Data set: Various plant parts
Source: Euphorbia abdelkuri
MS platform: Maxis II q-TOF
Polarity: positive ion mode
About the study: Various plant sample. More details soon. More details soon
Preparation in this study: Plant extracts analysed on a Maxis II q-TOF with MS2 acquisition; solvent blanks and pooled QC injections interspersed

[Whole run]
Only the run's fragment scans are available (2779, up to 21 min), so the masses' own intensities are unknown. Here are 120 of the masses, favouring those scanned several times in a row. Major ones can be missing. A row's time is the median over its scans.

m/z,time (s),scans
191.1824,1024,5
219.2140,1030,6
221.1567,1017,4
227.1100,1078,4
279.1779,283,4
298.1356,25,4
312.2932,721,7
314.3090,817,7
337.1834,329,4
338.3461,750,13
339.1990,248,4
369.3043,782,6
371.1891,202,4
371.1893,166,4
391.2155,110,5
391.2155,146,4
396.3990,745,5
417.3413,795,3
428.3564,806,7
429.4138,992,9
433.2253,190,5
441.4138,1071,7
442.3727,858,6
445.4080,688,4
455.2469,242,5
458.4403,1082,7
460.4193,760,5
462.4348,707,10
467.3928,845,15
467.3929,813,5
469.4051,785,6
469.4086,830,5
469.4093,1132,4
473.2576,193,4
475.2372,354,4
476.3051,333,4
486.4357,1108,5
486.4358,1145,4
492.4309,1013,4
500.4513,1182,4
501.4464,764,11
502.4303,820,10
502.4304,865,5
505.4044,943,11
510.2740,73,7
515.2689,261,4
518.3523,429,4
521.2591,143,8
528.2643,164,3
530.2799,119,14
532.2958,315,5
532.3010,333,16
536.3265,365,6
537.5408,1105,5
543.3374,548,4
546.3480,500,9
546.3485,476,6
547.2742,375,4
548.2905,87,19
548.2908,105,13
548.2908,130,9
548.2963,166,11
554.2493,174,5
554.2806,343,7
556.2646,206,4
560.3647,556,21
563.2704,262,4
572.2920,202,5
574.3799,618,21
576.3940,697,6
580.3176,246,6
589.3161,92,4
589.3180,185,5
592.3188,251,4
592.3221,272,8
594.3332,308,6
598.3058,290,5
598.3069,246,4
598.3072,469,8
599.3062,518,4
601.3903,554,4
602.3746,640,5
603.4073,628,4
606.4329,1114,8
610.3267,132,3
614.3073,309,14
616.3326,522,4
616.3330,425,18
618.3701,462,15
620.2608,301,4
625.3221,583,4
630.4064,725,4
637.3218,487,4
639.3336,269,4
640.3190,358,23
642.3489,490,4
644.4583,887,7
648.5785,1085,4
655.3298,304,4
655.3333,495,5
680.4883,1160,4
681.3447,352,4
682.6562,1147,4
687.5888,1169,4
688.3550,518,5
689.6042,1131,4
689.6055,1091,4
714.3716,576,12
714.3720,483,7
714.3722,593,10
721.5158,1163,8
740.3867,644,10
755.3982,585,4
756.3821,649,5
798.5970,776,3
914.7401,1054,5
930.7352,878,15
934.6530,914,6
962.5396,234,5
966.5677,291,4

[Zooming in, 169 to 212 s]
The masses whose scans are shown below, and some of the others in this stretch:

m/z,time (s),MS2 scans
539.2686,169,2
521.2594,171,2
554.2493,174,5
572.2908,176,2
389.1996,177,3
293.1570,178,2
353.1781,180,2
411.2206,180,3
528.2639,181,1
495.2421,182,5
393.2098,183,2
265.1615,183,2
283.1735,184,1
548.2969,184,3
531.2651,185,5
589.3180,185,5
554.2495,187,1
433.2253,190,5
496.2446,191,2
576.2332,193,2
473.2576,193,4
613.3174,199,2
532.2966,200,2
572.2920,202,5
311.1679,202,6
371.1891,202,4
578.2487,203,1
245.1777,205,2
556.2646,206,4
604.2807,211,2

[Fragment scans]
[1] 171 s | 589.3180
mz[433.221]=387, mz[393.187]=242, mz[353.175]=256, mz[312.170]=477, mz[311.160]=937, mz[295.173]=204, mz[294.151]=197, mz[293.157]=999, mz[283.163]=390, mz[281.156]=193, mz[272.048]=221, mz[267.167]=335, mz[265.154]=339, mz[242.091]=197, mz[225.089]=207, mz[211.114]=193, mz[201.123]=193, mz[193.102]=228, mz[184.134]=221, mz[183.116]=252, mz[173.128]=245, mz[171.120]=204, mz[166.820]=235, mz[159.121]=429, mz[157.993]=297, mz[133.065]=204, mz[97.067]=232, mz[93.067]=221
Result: Best ion formula, uncertain: C31H45N2O9+. Another ion of the same compound would help confirm this. Estimated probability 0.65.
Assigned peaks: 353.175 C22H25O4+; 293.157 C13H25O7+; 283.163 C14H23N2O4+; 265.154 C14H21N2O3+; 211.114 C15H15O+; 201.123 C9H17N2O3+; 193.102 C15H13+; 184.134 C10H18NO2+; 183.116 C14H15+; 173.128 C8H17N2O2+; 133.065 C9H9O+; 93.067 C2H9N2O2+

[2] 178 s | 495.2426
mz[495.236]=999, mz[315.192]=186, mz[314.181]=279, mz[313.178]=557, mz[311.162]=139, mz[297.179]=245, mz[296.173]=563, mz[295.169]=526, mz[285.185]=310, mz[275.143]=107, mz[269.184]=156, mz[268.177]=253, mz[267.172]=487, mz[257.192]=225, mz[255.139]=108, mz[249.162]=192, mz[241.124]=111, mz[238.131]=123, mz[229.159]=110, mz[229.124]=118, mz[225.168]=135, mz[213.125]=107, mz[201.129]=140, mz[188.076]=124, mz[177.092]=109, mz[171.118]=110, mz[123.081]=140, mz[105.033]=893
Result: The ion is C29H35O7+. Estimated probability 0.99.
Assigned peaks: 495.236 precursor; 315.192 C20H27O3+ (C9H8O4 lost); 311.162 C20H23O3+ (C9H12O4 lost); 285.185 C19H25O2+; 275.143 C20H19O+; 267.172 C19H23O+; 257.192 C18H25O+; 255.139 C17H19O2+; 249.162 C19H21+; 241.124 C16H17O2+; 229.159 C16H21O+; 229.124 C15H17O2+; 213.125 C15H17O+; 177.092 C11H13O2+; 171.118 C13H15+; 123.081 C8H11O+; 105.033 C7H5O+

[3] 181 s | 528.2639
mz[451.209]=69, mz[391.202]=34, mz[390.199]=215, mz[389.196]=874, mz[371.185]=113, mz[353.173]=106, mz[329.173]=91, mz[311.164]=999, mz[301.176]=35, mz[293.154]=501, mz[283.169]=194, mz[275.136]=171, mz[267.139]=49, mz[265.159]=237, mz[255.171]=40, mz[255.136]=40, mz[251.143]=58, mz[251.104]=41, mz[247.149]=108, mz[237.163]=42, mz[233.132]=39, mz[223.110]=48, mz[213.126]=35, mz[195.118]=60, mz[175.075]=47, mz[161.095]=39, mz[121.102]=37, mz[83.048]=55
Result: C29H38NO8+; most likely C29H34O8 as [M+NH4]+. No structure assigned. This scan alone may not settle the call. Estimated probability 0.93.
Assigned peaks: 451.209 C27H31O6+ (C2H7NO2 lost); 389.196 C22H29O6+ (C7H9NO2 lost); 371.185 C22H27O5+ (C7H11NO3 lost); 353.173 C22H25O4+ (C7H13NO4 lost); 329.173 C20H25O4+ (C9H13NO4 lost); 311.164 C20H23O3+; 293.154 C20H21O2+; 283.169 C19H23O2+; 267.139 C18H19O2+; 265.159 C19H21O+; 255.171 C18H23O+; 255.136 C17H19O2+; 251.143 C18H19O+; 251.104 C17H15O2+; 247.149 C19H19+; 237.163 C18H21+; 223.110 C16H15O+; 195.118 C15H15+; 175.075 C11H11O2+; 83.048 C5H7O+

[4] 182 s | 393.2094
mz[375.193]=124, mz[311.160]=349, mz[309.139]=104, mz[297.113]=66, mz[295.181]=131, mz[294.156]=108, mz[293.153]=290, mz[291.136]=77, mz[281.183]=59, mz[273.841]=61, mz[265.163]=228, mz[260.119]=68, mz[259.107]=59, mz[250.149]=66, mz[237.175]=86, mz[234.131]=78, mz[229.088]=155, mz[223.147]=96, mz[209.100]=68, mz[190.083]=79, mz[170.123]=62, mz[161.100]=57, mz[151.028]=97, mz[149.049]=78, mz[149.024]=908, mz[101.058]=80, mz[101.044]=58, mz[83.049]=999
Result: Best ion formula, uncertain: C25H29O4+. Another ion of the same compound would help confirm this. Estimated probability 0.69.
Assigned peaks: 375.193 C25H27O3+ (H2O lost); 311.160 C20H23O3+ (C5H6O lost); 297.113 C18H17O4+ (C7H12 lost); 293.153 C20H21O2+ (C5H8O2 lost); 291.136 C20H19O2+ (C5H10O2 lost); 229.088 C14H13O3+ (C11H16O lost); 223.147 C17H19+ (C8H10O4 lost); 149.024 C8H5O3+; 101.058 C5H9O2+; 83.049 C5H7O+

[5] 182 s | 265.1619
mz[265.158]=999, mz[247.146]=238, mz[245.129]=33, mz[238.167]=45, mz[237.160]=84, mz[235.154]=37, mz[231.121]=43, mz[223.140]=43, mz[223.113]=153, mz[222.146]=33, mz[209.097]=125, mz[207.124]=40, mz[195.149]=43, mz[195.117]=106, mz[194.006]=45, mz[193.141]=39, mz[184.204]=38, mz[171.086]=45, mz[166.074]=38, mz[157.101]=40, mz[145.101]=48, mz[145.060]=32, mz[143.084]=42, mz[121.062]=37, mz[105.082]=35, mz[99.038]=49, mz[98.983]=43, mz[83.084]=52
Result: Best ion formula, uncertain: C19H21O+. Possibly formed in the source.

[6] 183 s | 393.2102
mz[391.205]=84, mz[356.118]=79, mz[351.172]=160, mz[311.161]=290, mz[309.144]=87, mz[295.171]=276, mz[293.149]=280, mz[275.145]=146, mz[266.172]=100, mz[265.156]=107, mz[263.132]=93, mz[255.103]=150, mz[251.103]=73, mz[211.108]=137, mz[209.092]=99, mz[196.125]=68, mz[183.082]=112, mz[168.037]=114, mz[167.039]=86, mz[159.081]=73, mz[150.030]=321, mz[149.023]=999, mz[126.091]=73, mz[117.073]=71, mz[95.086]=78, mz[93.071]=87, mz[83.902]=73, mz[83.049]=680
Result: Fragments with one fitting formula: 95.086 C7H11+, 93.071 C7H9+. Formula: undetermined. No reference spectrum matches.

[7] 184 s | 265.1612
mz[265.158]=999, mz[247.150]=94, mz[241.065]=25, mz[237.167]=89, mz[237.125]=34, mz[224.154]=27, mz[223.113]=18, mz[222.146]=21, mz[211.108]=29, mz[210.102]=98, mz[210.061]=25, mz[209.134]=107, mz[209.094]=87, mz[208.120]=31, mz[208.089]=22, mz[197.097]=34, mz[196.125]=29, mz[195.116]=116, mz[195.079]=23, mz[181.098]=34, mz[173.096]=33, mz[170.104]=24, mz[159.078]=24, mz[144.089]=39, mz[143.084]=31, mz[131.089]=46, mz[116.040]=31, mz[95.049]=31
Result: Neutral losses: H2O to 247.150, CO to 237.167, C3H6 to 223.113, C5H8 to 197.097. Formula candidates: C19H21O+ 0.77. Under C19H21O+: assigned ions: 247.150 C19H19+, 237.125 C17H17O+, 223.113 C16H15O+, 209.134 C16H17+, 209.094 C15H13O+, 197.097 C14H13O+, 195.116 C15H15+, 195.079 C14H11O+, 173.096 C12H13O+, 159.078 C11H11O+, 143.084 C11H11+, 95.049 C6H7O+. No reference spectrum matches.

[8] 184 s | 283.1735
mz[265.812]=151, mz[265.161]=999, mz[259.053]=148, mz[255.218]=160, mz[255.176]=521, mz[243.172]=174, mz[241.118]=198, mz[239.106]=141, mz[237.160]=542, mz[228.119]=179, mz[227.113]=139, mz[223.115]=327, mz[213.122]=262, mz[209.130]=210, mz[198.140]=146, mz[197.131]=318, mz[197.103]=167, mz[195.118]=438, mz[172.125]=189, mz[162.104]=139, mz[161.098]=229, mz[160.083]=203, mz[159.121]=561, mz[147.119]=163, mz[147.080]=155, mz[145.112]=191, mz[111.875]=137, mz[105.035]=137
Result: Neutral losses: H2O to 265.161, C4H8 to 227.113. Formula: undetermined. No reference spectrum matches.

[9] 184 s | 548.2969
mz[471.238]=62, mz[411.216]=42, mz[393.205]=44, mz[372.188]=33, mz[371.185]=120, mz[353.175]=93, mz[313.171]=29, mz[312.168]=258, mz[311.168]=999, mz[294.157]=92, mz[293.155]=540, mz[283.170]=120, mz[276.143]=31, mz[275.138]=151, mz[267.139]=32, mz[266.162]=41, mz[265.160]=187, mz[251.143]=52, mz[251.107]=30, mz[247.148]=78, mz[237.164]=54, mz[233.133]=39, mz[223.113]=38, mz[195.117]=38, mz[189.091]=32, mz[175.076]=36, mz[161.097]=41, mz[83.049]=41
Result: Formula candidates: C26H47NO9P+ 0.17. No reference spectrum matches.

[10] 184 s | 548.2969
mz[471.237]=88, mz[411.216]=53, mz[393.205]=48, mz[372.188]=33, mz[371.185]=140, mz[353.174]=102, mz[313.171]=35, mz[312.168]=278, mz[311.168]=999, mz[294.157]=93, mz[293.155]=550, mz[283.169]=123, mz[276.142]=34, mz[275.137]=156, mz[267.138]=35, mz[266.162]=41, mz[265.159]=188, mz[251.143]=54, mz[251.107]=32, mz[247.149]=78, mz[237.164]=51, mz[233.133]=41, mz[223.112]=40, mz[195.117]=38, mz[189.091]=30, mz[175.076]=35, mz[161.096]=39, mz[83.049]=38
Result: Formula candidates: C26H47NO9P+ 0.18. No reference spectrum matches.

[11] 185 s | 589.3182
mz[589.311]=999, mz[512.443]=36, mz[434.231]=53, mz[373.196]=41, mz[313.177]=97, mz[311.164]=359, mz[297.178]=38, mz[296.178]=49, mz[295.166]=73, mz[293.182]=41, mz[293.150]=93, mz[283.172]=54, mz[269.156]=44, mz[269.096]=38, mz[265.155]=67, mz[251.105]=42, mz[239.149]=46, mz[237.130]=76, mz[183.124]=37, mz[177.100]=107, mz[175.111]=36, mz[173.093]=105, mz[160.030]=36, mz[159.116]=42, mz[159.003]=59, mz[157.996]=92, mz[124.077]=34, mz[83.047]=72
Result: Best ion formula, uncertain: C31H45N2O9+. Another ion of the same compound would help confirm this. Estimated probability 0.72.
Assigned peaks: 589.311 precursor; 373.196 C17H29N2O7+; 311.164 C20H23O3+; 297.178 C15H25N2O4+; 283.172 C12H27O7+; 239.149 C10H23O6+; 175.111 C12H15O+; 173.093 C7H13N2O3+; 159.116 C12H15+; 159.003 C4H3N2O5+; 124.077 C7H10NO+; 83.047 C5H7O+

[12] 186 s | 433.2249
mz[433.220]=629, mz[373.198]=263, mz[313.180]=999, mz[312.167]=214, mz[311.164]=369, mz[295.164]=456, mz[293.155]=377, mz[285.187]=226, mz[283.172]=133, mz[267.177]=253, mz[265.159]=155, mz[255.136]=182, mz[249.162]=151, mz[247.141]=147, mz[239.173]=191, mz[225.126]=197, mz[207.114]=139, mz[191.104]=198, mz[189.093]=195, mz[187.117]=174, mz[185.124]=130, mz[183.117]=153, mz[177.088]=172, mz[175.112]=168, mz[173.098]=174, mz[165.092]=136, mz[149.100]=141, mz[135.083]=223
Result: Best ion formula, uncertain: C24H33O7+. This scan alone may not settle the call. Estimated probability 0.78.
Assigned peaks: 433.220 precursor; 373.198 C22H29O5+ (C2H4O2 lost); 311.164 C20H23O3+ (C4H10O4 lost); 285.187 C19H25O2+ (C5H8O5 lost); 267.177 C12H27O6+ (C12H6O lost); 265.159 C19H21O+ (C5H12O6 lost); 255.136 C17H19O2+ (C7H14O5 lost); 249.162 C19H21+ (C5H12O7 lost); 225.126 C16H17O+; 191.104 C12H15O2+; 183.117 C14H15+; 175.112 C12H15O+; 165.092 C10H13O2+

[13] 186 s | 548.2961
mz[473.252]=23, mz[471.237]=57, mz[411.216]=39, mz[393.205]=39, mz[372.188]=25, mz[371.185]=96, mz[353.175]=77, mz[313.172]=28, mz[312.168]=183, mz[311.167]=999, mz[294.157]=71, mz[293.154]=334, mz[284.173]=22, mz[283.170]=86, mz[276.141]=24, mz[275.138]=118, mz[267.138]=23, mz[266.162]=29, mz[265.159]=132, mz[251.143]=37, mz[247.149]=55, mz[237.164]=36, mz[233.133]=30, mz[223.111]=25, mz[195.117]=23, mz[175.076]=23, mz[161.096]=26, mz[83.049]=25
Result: Formula candidates: C26H47NO9P+ 0.14. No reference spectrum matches.

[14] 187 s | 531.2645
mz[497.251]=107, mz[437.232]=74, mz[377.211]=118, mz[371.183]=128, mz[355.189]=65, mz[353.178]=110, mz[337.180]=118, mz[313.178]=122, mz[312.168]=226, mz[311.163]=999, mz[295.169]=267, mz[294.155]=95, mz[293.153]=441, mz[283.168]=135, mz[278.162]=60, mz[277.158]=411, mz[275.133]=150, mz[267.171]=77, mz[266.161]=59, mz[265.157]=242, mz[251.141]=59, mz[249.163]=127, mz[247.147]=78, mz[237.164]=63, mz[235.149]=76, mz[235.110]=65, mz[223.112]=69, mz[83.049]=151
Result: Best ion formula, uncertain: C29H39O9+. Estimated probability 0.65.
Assigned peaks: 437.232 C27H33O5+ (C2H6O4 lost); 377.211 C25H29O3+ (C4H10O6 lost); 371.183 C22H27O5+ (C7H12O4 lost); 355.189 C22H27O4+ (C7H12O5 lost); 337.180 C22H25O3+ (C7H14O6 lost); 311.163 C20H23O3+; 293.153 C20H21O2+; 283.168 C19H23O2+; 277.158 C20H21O+; 267.171 C19H23O+; 265.157 C19H21O+; 251.141 C18H19O+; 249.163 C19H21+; 247.147 C19H19+; 237.164 C18H21+; 235.149 C18H19+; 235.110 C17H15O+; 223.112 C16H15O+; 83.049 C5H7O+

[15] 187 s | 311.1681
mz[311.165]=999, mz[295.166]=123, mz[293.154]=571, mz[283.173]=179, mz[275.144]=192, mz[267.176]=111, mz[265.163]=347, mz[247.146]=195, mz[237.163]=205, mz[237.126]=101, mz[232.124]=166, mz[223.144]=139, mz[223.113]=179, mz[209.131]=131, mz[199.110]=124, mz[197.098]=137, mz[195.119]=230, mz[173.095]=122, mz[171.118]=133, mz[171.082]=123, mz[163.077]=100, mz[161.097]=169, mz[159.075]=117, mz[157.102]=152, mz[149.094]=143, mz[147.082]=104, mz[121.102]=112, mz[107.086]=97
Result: Neutral losses: CO to 283.173, 2 H2O to 275.144, CO2 to 267.176, CH2O2 to 265.163. Fragments with one fitting formula: 121.102 C9H13+, 107.086 C8H11+. Formula: undetermined. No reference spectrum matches.

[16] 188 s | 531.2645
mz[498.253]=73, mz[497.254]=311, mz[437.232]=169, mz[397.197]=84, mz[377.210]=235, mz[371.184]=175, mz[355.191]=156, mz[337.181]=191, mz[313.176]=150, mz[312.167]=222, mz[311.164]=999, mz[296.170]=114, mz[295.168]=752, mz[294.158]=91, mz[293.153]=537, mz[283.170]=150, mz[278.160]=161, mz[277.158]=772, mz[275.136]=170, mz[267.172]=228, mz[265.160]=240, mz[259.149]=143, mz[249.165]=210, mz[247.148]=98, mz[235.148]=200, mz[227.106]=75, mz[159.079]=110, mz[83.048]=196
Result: Best ion formula, uncertain: C29H39O9+. Estimated probability 0.65.
Assigned peaks: 437.232 C27H33O5+ (C2H6O4 lost); 397.197 C24H29O5+ (C5H10O4 lost); 377.210 C25H29O3+ (C4H10O6 lost); 371.184 C22H27O5+ (C7H12O4 lost); 355.191 C22H27O4+ (C7H12O5 lost); 337.181 C22H25O3+ (C7H14O6 lost); 311.164 C20H23O3+; 293.153 C20H21O2+; 283.170 C19H23O2+; 277.158 C20H21O+; 267.172 C19H23O+; 265.160 C19H21O+; 259.149 C20H19+; 249.165 C19H21+; 247.148 C19H19+; 235.148 C18H19+; 227.106 C15H15O2+; 159.079 C11H11O+; 83.048 C5H7O+

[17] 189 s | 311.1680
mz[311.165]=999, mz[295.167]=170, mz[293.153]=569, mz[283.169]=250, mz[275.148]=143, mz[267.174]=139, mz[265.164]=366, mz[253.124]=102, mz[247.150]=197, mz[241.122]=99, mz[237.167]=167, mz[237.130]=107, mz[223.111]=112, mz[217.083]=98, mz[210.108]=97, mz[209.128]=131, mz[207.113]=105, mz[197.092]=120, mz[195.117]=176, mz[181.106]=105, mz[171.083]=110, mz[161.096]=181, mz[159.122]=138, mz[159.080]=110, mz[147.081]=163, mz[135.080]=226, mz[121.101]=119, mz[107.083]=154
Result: Best ion formula, uncertain: C20H23O3+. This scan alone may not settle the call. Estimated probability 0.71.
Assigned peaks: 311.165 precursor; 293.153 C20H21O2+ (H2O lost); 283.169 C19H23O2+ (CO lost); 267.174 C19H23O+ (CO2 lost); 253.124 C17H17O2+ (C3H6O lost); 247.150 C19H19+ (CH2O2 + H2O lost); 241.122 C16H17O2+ (C4H6O lost); 223.111 C16H15O+ (C4H8O2 lost); 217.083 C13H13O3+ (C7H10 lost); 195.117 C15H15+ (C5H8O3 lost); 161.096 C11H13O+ (C9H10O2 lost); 159.080 C11H11O+ (C9H12O2 lost); 147.081 C10H11O+ (C10H12O2 lost); 135.080 C9H11O+ (C11H12O2 lost); 121.101 C9H13+ (C11H10O3 lost); 107.083 C8H11+

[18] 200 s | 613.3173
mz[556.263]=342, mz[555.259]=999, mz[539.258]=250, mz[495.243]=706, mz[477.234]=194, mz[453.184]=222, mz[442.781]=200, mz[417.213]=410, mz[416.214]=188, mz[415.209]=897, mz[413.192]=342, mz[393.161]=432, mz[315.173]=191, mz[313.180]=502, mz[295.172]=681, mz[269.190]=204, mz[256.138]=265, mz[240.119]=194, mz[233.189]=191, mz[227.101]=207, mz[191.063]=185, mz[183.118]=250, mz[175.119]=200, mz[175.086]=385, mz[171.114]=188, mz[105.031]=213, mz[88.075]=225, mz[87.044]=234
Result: Best ion formula, uncertain: C33H45N2O9+. Another ion of the same compound would help confirm this. Estimated probability 0.80.
Assigned peaks: 555.259 C31H39O9+ (C2H6N2 lost); 495.243 C28H35N2O6+ (C5H10O3 lost); 477.234 C28H33N2O5+ (C5H12O4 lost); 453.184 C21H29N2O9+ (C12H16 lost); 393.161 C19H25N2O7+; 269.190 C19H25O+; 256.138 C9H22NO7+; 233.189 C16H25O+; 227.101 C10H15N2O4+; 183.118 C14H15+; 175.086 C10H11N2O+; 171.114 C8H15N2O2+; 105.031 C2H5N2O3+; 88.075 C4H10NO+; 87.044 C4H7O2+

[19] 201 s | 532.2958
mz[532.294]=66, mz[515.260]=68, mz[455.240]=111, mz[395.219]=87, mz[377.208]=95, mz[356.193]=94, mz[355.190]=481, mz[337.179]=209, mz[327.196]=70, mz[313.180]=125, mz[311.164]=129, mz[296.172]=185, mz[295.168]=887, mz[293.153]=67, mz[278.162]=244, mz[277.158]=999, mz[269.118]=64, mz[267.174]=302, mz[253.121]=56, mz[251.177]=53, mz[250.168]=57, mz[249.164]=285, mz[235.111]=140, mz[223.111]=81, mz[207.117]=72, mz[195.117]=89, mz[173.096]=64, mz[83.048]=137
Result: Best ion formula, uncertain: C29H42NO8+. Another ion of the same compound would help confirm this. Estimated probability 0.73.
Assigned peaks: 532.294 precursor; 515.260 C29H39O8+ (NH3 lost); 455.240 C27H35O6+ (C2H7NO2 lost); 395.219 C25H31O4+ (C4H11NO4 lost); 355.190 C22H27O4+ (C7H15NO4 lost); 337.179 C22H25O3+ (C7H17NO5 lost); 327.196 C21H27O3+; 311.164 C20H23O3+; 293.153 C20H21O2+; 277.158 C20H21O+; 269.118 C17H17O3+; 267.174 C19H23O+; 253.121 C17H17O2+; 251.177 C19H23+; 249.164 C19H21+; 235.111 C17H15O+; 223.111 C16H15O+; 207.117 C16H15+; 195.117 C15H15+; 173.096 C12H13O+; 83.048 C5H7O+

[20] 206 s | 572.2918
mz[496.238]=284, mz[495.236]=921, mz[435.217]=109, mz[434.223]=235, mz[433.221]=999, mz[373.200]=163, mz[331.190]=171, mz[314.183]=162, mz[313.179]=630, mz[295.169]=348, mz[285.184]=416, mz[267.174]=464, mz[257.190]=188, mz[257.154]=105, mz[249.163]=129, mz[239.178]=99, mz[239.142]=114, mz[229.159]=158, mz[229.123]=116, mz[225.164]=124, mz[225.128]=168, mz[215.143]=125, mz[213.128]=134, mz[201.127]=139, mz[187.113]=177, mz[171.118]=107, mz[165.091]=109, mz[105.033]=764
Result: C31H42NO9+; most likely C31H38O9 as [M+NH4]+. No structure assigned. Estimated probability 0.99.
Assigned peaks: 495.236 C29H35O7+ (C2H7NO2 lost); 435.217 C27H31O5+ (C4H11NO4 lost); 433.221 C24H33O7+ (C7H9NO2 lost); 373.200 C22H29O5+ (C9H13NO4 lost); 331.190 C20H27O4+; 285.184 C19H25O2+; 267.174 C19H23O+; 257.190 C18H25O+; 257.154 C17H21O2+; 249.163 C19H21+; 239.178 C18H23+; 239.142 C17H19O+; 229.159 C16H21O+; 229.123 C15H17O2+; 225.164 C17H21+; 225.128 C16H17O+; 215.143 C15H19O+; 213.128 C15H17O+; 201.127 C14H17O+; 187.113 C13H15O+; 171.118 C13H15+; 165.091 C10H13O2+; 105.033 C7H5O+

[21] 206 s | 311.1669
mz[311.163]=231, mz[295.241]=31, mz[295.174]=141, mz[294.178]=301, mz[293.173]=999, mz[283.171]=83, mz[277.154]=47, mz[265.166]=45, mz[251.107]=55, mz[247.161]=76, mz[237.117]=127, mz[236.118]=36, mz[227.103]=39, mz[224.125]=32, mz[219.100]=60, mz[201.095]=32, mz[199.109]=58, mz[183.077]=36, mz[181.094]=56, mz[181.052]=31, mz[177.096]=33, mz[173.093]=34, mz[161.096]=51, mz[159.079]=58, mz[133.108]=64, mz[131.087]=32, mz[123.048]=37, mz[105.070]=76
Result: Best ion formula, uncertain: C20H23O3+. This scan alone may not settle the call. Some main peaks are unassigned, so the spectrum may be mixed.

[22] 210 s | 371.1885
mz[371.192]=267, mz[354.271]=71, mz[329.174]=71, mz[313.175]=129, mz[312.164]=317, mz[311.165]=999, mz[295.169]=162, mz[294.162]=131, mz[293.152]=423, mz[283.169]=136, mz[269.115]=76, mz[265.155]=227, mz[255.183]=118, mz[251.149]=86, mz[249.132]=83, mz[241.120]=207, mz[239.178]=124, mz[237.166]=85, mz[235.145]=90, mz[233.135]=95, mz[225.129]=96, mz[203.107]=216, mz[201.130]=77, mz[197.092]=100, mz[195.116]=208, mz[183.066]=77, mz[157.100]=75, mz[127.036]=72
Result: The ion is C22H27O5+. This scan alone may not settle the call. Estimated probability 0.95.
Assigned peaks: 329.174 C20H25O4+ (C2H2O lost); 311.165 C20H23O3+ (C2H4O2 lost); 293.152 C20H21O2+ (C2H6O3 lost); 283.169 C19H23O2+ (C3H4O3 lost); 269.115 C17H17O3+ (C5H10O2 lost); 265.155 C19H21O+ (C3H6O4 lost); 241.120 C16H17O2+ (C6H10O3 lost); 239.178 C18H23+ (C4H4O5 lost); 235.145 C18H19+ (C4H8O5 lost); 233.135 C18H17+ (C4H10O5 lost); 225.129 C16H17O+ (C6H10O4 lost); 203.107 C13H15O2+ (C9H12O3 lost); 195.116 C15H15+ (C7H12O5 lost); 183.066 C9H11O4+ (C13H16O lost); 157.100 C12H13+

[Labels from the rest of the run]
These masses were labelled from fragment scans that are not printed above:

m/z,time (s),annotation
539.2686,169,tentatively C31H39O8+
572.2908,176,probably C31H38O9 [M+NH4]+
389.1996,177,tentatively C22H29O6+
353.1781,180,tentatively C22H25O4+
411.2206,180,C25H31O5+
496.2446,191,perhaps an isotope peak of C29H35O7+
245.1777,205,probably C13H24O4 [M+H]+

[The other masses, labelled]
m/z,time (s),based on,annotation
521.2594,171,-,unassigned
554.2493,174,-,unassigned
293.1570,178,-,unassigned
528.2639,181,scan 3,probably C29H34O8 [M+NH4]+
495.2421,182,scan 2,C29H35O7+
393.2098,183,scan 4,tentatively C25H29O4+
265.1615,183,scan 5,tentatively C19H21O+
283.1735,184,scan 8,unassigned
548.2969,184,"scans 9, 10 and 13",unassigned
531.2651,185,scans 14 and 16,tentatively C29H39O9+
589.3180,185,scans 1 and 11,tentatively C31H45N2O9+
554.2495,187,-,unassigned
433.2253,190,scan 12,tentatively C24H33O7+
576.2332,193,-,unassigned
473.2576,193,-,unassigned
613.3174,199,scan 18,tentatively C33H45N2O9+
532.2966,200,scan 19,tentatively C29H42NO8+
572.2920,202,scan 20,probably C31H38O9 [M+NH4]+
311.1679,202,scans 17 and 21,tentatively C20H23O3+
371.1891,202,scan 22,probably C22H27O5+
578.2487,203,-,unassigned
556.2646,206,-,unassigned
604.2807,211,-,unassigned